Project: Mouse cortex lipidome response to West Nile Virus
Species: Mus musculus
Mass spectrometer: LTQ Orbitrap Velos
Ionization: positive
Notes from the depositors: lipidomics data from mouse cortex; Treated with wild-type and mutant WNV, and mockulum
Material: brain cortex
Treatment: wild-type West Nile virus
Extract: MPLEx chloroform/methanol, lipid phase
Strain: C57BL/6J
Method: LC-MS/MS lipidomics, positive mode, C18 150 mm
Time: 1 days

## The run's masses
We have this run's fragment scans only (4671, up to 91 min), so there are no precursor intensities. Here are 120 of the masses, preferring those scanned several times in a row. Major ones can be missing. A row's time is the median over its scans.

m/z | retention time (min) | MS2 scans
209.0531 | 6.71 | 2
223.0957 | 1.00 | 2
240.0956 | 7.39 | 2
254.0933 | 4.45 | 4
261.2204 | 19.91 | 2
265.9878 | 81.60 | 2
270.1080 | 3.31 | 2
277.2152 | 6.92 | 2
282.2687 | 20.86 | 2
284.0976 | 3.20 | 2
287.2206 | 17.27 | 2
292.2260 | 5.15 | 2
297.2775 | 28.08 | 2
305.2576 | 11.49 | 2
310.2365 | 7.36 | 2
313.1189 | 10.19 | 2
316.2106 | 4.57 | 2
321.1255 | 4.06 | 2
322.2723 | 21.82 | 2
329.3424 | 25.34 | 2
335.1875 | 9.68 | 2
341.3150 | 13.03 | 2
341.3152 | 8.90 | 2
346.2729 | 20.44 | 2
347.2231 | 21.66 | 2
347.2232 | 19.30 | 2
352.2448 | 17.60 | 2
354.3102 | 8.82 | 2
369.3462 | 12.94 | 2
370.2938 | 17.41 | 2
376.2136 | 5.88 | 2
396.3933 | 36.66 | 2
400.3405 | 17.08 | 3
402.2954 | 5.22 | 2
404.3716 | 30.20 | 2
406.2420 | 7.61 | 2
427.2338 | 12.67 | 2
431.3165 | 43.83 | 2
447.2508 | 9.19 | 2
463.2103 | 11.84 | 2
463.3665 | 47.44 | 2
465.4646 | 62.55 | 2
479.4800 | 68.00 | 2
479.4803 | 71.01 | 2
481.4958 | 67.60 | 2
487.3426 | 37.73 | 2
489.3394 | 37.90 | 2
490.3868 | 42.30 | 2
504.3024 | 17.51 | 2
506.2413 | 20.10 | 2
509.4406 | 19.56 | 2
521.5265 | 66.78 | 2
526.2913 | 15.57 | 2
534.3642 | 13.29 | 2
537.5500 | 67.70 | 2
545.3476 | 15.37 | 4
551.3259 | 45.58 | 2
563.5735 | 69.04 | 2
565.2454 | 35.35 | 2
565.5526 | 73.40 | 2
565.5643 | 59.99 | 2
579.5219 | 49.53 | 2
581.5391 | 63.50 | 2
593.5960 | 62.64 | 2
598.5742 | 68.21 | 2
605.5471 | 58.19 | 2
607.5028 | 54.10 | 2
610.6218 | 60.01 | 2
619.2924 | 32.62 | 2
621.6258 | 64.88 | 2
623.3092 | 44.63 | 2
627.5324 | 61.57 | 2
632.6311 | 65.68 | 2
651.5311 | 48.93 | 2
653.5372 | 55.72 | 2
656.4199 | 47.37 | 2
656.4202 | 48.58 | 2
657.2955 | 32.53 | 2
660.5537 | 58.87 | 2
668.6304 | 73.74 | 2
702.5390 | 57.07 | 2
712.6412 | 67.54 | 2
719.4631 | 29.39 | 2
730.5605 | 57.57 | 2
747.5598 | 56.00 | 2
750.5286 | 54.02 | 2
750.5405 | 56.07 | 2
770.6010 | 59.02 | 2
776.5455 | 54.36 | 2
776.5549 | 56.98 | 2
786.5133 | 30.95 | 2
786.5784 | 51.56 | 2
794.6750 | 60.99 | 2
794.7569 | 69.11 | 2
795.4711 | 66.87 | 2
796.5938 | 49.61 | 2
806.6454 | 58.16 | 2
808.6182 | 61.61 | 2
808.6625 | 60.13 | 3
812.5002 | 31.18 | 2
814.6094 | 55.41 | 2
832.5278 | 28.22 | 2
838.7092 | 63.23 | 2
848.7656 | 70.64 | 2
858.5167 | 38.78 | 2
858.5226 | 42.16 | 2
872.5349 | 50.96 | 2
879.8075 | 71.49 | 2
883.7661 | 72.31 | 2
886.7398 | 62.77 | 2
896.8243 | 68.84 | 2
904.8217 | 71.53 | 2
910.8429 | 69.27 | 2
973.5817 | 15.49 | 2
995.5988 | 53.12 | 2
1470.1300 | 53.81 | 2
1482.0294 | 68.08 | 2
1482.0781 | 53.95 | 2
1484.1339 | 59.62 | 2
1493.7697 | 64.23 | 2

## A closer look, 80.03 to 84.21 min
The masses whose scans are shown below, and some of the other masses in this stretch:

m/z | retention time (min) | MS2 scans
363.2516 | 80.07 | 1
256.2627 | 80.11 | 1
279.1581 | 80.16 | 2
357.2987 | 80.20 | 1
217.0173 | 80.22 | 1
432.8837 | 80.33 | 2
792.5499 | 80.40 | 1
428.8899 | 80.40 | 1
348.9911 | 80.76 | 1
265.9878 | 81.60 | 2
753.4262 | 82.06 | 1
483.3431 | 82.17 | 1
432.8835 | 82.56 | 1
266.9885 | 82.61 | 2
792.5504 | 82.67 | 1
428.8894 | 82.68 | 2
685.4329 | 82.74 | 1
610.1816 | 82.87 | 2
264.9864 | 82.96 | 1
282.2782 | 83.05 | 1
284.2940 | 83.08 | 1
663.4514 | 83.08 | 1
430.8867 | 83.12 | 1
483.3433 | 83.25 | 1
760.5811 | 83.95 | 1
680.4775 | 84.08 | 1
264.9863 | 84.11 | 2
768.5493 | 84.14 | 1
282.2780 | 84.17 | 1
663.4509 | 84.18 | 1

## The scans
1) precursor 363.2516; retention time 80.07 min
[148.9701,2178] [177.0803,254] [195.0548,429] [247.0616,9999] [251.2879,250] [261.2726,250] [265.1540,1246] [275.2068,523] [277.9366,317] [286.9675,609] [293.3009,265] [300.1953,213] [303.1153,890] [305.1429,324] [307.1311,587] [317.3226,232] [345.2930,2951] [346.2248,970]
Ion formula probably C22H35O4+. This scan alone may not settle the call. Much of the strong signal is not assigned to this ion.

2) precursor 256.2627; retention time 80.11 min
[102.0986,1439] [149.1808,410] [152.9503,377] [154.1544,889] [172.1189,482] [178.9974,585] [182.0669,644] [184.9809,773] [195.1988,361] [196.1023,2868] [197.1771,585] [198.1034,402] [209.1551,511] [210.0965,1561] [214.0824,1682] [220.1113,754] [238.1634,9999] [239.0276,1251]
Ion formula probably C16H34NO+. This scan alone may not settle the call. Much of the strong signal is not assigned to this ion.

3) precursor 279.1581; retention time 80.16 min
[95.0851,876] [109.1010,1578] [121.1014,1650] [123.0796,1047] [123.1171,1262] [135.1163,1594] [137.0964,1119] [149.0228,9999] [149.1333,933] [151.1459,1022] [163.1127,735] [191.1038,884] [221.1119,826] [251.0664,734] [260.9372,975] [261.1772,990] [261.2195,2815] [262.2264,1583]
Ion C16H23O4+, likely [M+H]+ of C16H22O4; structure open. Likely class: Benzene and substituted derivatives.
Structure candidates for C16H22O4 [M+H]+, most likely first: 0.09 Dibutyl phthalate, CCCCOC(=O)c1ccccc1C(=O)OCCCC | 0.03 Diisobutyl phthalate, CC(C)COC(=O)c1ccccc1C(=O)OCC(C)C | 0.88 not listed
Peaks: 95.0851 C7H11+ | 109.1010 C8H13+ | 121.1014 C9H13+ | 123.0796 C8H11O+ | 123.1171 C9H15+ | 135.1163 C10H15+ | 137.0964 C9H13O+ | 149.0228 C8H5O3+

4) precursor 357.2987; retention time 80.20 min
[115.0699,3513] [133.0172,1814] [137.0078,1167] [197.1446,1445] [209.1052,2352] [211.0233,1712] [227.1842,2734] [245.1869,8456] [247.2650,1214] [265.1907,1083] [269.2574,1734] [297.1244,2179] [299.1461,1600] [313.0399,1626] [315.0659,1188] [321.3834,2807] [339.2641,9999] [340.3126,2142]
Ion formula probably C21H41O4+. This scan alone may not settle the call. Much of the strong signal is not assigned to this ion.

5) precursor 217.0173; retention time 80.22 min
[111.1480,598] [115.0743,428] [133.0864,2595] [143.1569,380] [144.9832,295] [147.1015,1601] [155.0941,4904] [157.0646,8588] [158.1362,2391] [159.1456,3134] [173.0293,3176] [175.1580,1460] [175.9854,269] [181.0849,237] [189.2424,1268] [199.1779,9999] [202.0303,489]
No annotation.

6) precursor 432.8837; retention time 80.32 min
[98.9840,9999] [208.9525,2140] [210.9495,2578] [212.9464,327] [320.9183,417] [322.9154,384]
Likely inorganic or metal-containing ion.

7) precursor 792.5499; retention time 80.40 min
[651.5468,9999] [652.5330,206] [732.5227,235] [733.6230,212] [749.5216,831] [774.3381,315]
The ion is C45H79NO8P+. Likely class: Glycerophospholipids. This scan alone may not settle the call.
Peaks: 651.5468 C40H76O4P+

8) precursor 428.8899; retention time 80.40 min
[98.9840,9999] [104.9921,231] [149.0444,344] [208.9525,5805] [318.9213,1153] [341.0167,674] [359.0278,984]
[M+H]+ of C9H15Cl6O4P; probably Tris(1,3-dichloro-2-propyl) phosphate, O=P(OC(CCl)CCl)(OC(CCl)CCl)OC(CCl)CCl or a near isomer. Likely class: Organic phosphoric acids and derivatives.
Structure candidates for C9H15Cl6O4P [M+H]+, most likely first: 0.49 Tris(1,3-dichloro-2-propyl) phosphate, O=P(OC(CCl)CCl)(OC(CCl)CCl)OC(CCl)CCl | 0.51 not listed
Peaks: 208.9525 C3H8Cl2O4P+

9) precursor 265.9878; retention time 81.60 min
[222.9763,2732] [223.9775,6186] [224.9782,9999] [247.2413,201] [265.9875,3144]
Likely inorganic or metal-containing ion.

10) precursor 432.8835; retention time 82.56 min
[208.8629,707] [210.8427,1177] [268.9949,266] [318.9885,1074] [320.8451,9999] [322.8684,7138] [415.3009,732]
Likely inorganic or metal-containing ion. This scan alone may not settle the call.

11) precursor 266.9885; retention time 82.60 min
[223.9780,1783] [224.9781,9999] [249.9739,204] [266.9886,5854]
Likely inorganic or metal-containing ion.

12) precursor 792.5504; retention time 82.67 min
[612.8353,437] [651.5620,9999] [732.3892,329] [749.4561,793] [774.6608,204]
The ion is C45H79NO8P+. Likely class: Glycerophospholipids. This scan alone may not settle the call.

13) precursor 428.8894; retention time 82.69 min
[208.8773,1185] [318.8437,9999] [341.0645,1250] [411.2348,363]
The ion is C9H16Cl6O4P+. This scan alone may not settle the call.

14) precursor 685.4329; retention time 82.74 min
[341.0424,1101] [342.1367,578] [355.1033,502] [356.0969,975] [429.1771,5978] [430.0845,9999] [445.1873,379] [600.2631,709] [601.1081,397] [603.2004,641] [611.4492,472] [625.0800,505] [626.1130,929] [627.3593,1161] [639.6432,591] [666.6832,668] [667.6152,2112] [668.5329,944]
The ion is C42H63NaO4P+. Another ion of the same compound would help confirm this.

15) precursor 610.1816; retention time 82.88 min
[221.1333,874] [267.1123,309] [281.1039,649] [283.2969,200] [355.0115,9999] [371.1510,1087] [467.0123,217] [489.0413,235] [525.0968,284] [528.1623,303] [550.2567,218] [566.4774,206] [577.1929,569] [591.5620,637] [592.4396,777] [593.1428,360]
Likely siloxane background ion. This scan alone may not settle the call.

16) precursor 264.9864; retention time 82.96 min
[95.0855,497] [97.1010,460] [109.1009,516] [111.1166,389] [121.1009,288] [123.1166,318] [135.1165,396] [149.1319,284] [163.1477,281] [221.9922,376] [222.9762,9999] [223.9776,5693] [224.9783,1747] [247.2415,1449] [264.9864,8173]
Mass differences fit C2H2O to 222.9762.

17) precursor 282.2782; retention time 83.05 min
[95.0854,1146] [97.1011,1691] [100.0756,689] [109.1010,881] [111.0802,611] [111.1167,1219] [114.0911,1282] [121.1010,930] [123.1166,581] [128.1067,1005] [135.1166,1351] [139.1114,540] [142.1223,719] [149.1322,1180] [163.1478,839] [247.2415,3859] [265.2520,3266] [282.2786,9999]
A weak lead: FA 18:1 amide, C18H35NO, [M+H]+.
Peaks: 95.0854 C7H11+ | 97.1011 C7H13+ | 100.0756 C5H10NO+ | 109.1010 C8H13+ | 111.0802 C7H11O+ | 111.1167 C8H15+ | 114.0911 C6H12NO+ | 121.1010 C9H13+ | 123.1166 C9H15+ | 128.1067 C7H14NO+ | 135.1166 C10H15+ | 139.1114 C9H15O+ | 142.1223 C8H16NO+ | 149.1322 C11H17+ | 247.2415 C18H31+ (H2O + NH3 lost) | 265.2520 C18H33O+ (NH3 lost) | 282.2786 C18H36NO+ (precursor)

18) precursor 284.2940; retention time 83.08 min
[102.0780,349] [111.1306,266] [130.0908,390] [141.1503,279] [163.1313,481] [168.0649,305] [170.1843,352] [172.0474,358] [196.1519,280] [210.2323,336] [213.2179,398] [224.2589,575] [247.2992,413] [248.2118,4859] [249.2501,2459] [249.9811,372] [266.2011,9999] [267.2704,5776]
Ion formula probably C18H38NO+.

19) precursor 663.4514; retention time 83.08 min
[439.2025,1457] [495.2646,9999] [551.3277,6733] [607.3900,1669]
Likely Tris(2,4-di-tert-butylphenyl)phosphate, CC(C)(C)c1ccc(OP(=O)(Oc2ccc(C(C)(C)C)cc2C(C)(C)C)Oc2ccc(C(C)(C)C)cc2C(C)(C)C)c(C(C)(C)C)c1 (C42H63O4P, [M+H]+). Likely class: Organic phosphoric acids and derivatives.
Structure candidates for C42H63O4P [M+H]+, most likely first: 0.80 Tris(2,4-di-tert-butylphenyl)phosphate, CC(C)(C)c1ccc(OP(=O)(Oc2ccc(C(C)(C)C)cc2C(C)(C)C)Oc2ccc(C(C)(C)C)cc2C(C)(C)C)c(C(C)(C)C)c1 | 0.04 tris(3,5-ditert-butylphenyl) phosphate, CC(C)(C)c1cc(OP(=O)(Oc2cc(C(C)(C)C)cc(C(C)(C)C)c2)Oc2cc(C(C)(C)C)cc(C(C)(C)C)c2)cc(C(C)(C)C)c1 | 0.16 not listed
Peaks: 439.2025 C26H32O4P+ | 495.2646 C30H40O4P+ | 551.3277 C34H48O4P+ | 607.3900 C38H56O4P+ (C4H8 lost)

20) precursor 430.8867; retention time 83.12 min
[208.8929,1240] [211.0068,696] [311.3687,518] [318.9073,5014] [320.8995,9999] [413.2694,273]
Likely inorganic or metal-containing ion.

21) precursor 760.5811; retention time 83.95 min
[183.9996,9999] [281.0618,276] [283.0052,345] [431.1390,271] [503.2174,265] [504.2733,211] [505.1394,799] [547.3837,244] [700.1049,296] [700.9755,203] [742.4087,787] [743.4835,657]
A weak lead: PC 34:1, C42H82NO8P, [M+H]+. This scan alone may not settle the call.
Peaks: 183.9996 C3H7NO6P+

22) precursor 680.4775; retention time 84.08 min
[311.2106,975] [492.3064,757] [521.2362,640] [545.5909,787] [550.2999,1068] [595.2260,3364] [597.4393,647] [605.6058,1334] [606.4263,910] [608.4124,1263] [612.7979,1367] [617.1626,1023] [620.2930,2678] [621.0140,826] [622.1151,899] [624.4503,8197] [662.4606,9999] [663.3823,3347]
Ion formula probably C42H67NO4P+. Another ion of the same compound would help confirm this.

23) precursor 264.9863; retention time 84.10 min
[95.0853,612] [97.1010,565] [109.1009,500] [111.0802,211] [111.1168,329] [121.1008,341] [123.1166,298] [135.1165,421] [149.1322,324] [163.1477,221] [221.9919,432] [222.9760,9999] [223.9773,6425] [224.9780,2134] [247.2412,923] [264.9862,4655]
Mass differences fit C2H2O to 222.9760.

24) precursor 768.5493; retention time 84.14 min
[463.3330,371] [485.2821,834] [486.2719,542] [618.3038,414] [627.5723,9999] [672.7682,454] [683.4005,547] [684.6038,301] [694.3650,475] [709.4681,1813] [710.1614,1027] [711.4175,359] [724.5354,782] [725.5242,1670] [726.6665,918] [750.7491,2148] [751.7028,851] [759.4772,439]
Ion formula probably C43H79NO8P+. This scan alone may not settle the call.
Peaks: 627.5723 C42H75O3+

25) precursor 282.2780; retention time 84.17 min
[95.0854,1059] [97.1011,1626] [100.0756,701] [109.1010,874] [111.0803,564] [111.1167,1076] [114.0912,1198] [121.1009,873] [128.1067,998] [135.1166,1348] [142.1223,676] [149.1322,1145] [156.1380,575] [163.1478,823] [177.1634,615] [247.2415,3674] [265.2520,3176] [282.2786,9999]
A weak lead: FA 18:1 amide, C18H35NO, [M+H]+.
Peaks: 95.0854 C7H11+ | 97.1011 C7H13+ | 100.0756 C5H10NO+ | 109.1010 C8H13+ | 111.0803 C7H11O+ | 111.1167 C8H15+ | 114.0912 C6H12NO+ | 121.1009 C9H13+ | 128.1067 C7H14NO+ | 135.1166 C10H15+ | 142.1223 C8H16NO+ | 149.1322 C11H17+ | 156.1380 C9H18NO+ | 247.2415 C18H31+ (H2O + NH3 lost) | 265.2520 C18H33O+ (NH3 lost) | 282.2786 C18H36NO+ (precursor)

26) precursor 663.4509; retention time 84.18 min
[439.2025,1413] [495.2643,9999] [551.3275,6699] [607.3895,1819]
Likely Tris(2,4-di-tert-butylphenyl)phosphate, CC(C)(C)c1ccc(OP(=O)(Oc2ccc(C(C)(C)C)cc2C(C)(C)C)Oc2ccc(C(C)(C)C)cc2C(C)(C)C)c(C(C)(C)C)c1 (C42H63O4P, [M+H]+). Likely class: Organic phosphoric acids and derivatives.
Structure candidates for C42H63O4P [M+H]+, most likely first: 0.80 Tris(2,4-di-tert-butylphenyl)phosphate, CC(C)(C)c1ccc(OP(=O)(Oc2ccc(C(C)(C)C)cc2C(C)(C)C)Oc2ccc(C(C)(C)C)cc2C(C)(C)C)c(C(C)(C)C)c1 | 0.04 tris(3,5-ditert-butylphenyl) phosphate, CC(C)(C)c1cc(OP(=O)(Oc2cc(C(C)(C)C)cc(C(C)(C)C)c2)Oc2cc(C(C)(C)C)cc(C(C)(C)C)c2)cc(C(C)(C)C)c1 | 0.16 not listed
Peaks: 439.2025 C26H32O4P+ | 495.2643 C30H40O4P+ | 551.3275 C34H48O4P+ | 607.3895 C38H56O4P+ (C4H8 lost)

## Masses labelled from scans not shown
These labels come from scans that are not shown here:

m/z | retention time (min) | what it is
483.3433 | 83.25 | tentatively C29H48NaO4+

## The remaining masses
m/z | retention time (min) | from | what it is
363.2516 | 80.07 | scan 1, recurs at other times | tentatively C22H35O4+ (the spectrum may be mixed) (perhaps background, or a peak's tail)
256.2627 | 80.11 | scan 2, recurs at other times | tentatively C16H34NO+ (the spectrum may be mixed) (perhaps background, or a peak's tail)
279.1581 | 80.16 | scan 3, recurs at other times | probably C16H22O4 [M+H]+ (perhaps background, or a peak's tail)
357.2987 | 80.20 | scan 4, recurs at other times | tentatively C21H41O4+ (the spectrum may be mixed) (perhaps background, or a peak's tail)
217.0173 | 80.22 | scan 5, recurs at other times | unassigned (perhaps background, or a peak's tail)
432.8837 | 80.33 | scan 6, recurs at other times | probably an inorganic or metal-containing ion (perhaps background, or a peak's tail)
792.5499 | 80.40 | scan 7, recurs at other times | probably C45H79NO8P+ (perhaps background, or a peak's tail)
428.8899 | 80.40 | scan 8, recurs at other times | likely Tris(1,3-dichloro-2-propyl) phosphate or an isomer, C9H15Cl6O4P [M+H]+, usually a lab contaminant (perhaps background, or a peak's tail)
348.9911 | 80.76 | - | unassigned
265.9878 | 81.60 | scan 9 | probably an inorganic or metal-containing ion
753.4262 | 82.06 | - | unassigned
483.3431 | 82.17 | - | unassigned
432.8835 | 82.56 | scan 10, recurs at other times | probably an inorganic or metal-containing ion (perhaps background, or a peak's tail)
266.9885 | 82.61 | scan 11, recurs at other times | probably an inorganic or metal-containing ion (perhaps background, or a peak's tail)
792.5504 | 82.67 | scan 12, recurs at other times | probably C45H79NO8P+ (perhaps background, or a peak's tail)
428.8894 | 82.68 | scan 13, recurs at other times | probably C9H16Cl6O4P+ (perhaps background, or a peak's tail)
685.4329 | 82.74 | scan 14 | probably C42H63NaO4P+
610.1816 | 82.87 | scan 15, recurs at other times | probably a siloxane background ion (perhaps background, or a peak's tail)
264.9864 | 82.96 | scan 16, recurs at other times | unassigned (perhaps background, or a peak's tail)
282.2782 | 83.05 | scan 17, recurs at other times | tentatively FA 18:1 amide, C18H35NO [M+H]+, usually a lab contaminant (perhaps background, or a peak's tail)
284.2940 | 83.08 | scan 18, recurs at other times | tentatively C18H38NO+ (perhaps background, or a peak's tail)
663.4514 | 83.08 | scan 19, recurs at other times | likely Tris(2,4-di-tert-butylphenyl)phosphate, C42H63O4P [M+H]+, usually a lab contaminant (perhaps background, or a peak's tail)
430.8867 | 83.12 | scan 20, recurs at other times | probably an inorganic or metal-containing ion (perhaps background, or a peak's tail)
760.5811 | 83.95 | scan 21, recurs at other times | tentatively PC 34:1, C42H82NO8P [M+H]+ (perhaps background, or a peak's tail)
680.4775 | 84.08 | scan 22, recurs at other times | tentatively C42H67NO4P+ (perhaps background, or a peak's tail)
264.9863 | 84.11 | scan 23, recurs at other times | unassigned (perhaps background, or a peak's tail)
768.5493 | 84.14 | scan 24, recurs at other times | tentatively C43H79NO8P+ (perhaps background, or a peak's tail)
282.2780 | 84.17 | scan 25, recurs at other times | tentatively FA 18:1 amide, C18H35NO [M+H]+, usually a lab contaminant (perhaps background, or a peak's tail)
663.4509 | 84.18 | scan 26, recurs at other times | likely Tris(2,4-di-tert-butylphenyl)phosphate, C42H63O4P [M+H]+, usually a lab contaminant (perhaps background, or a peak's tail)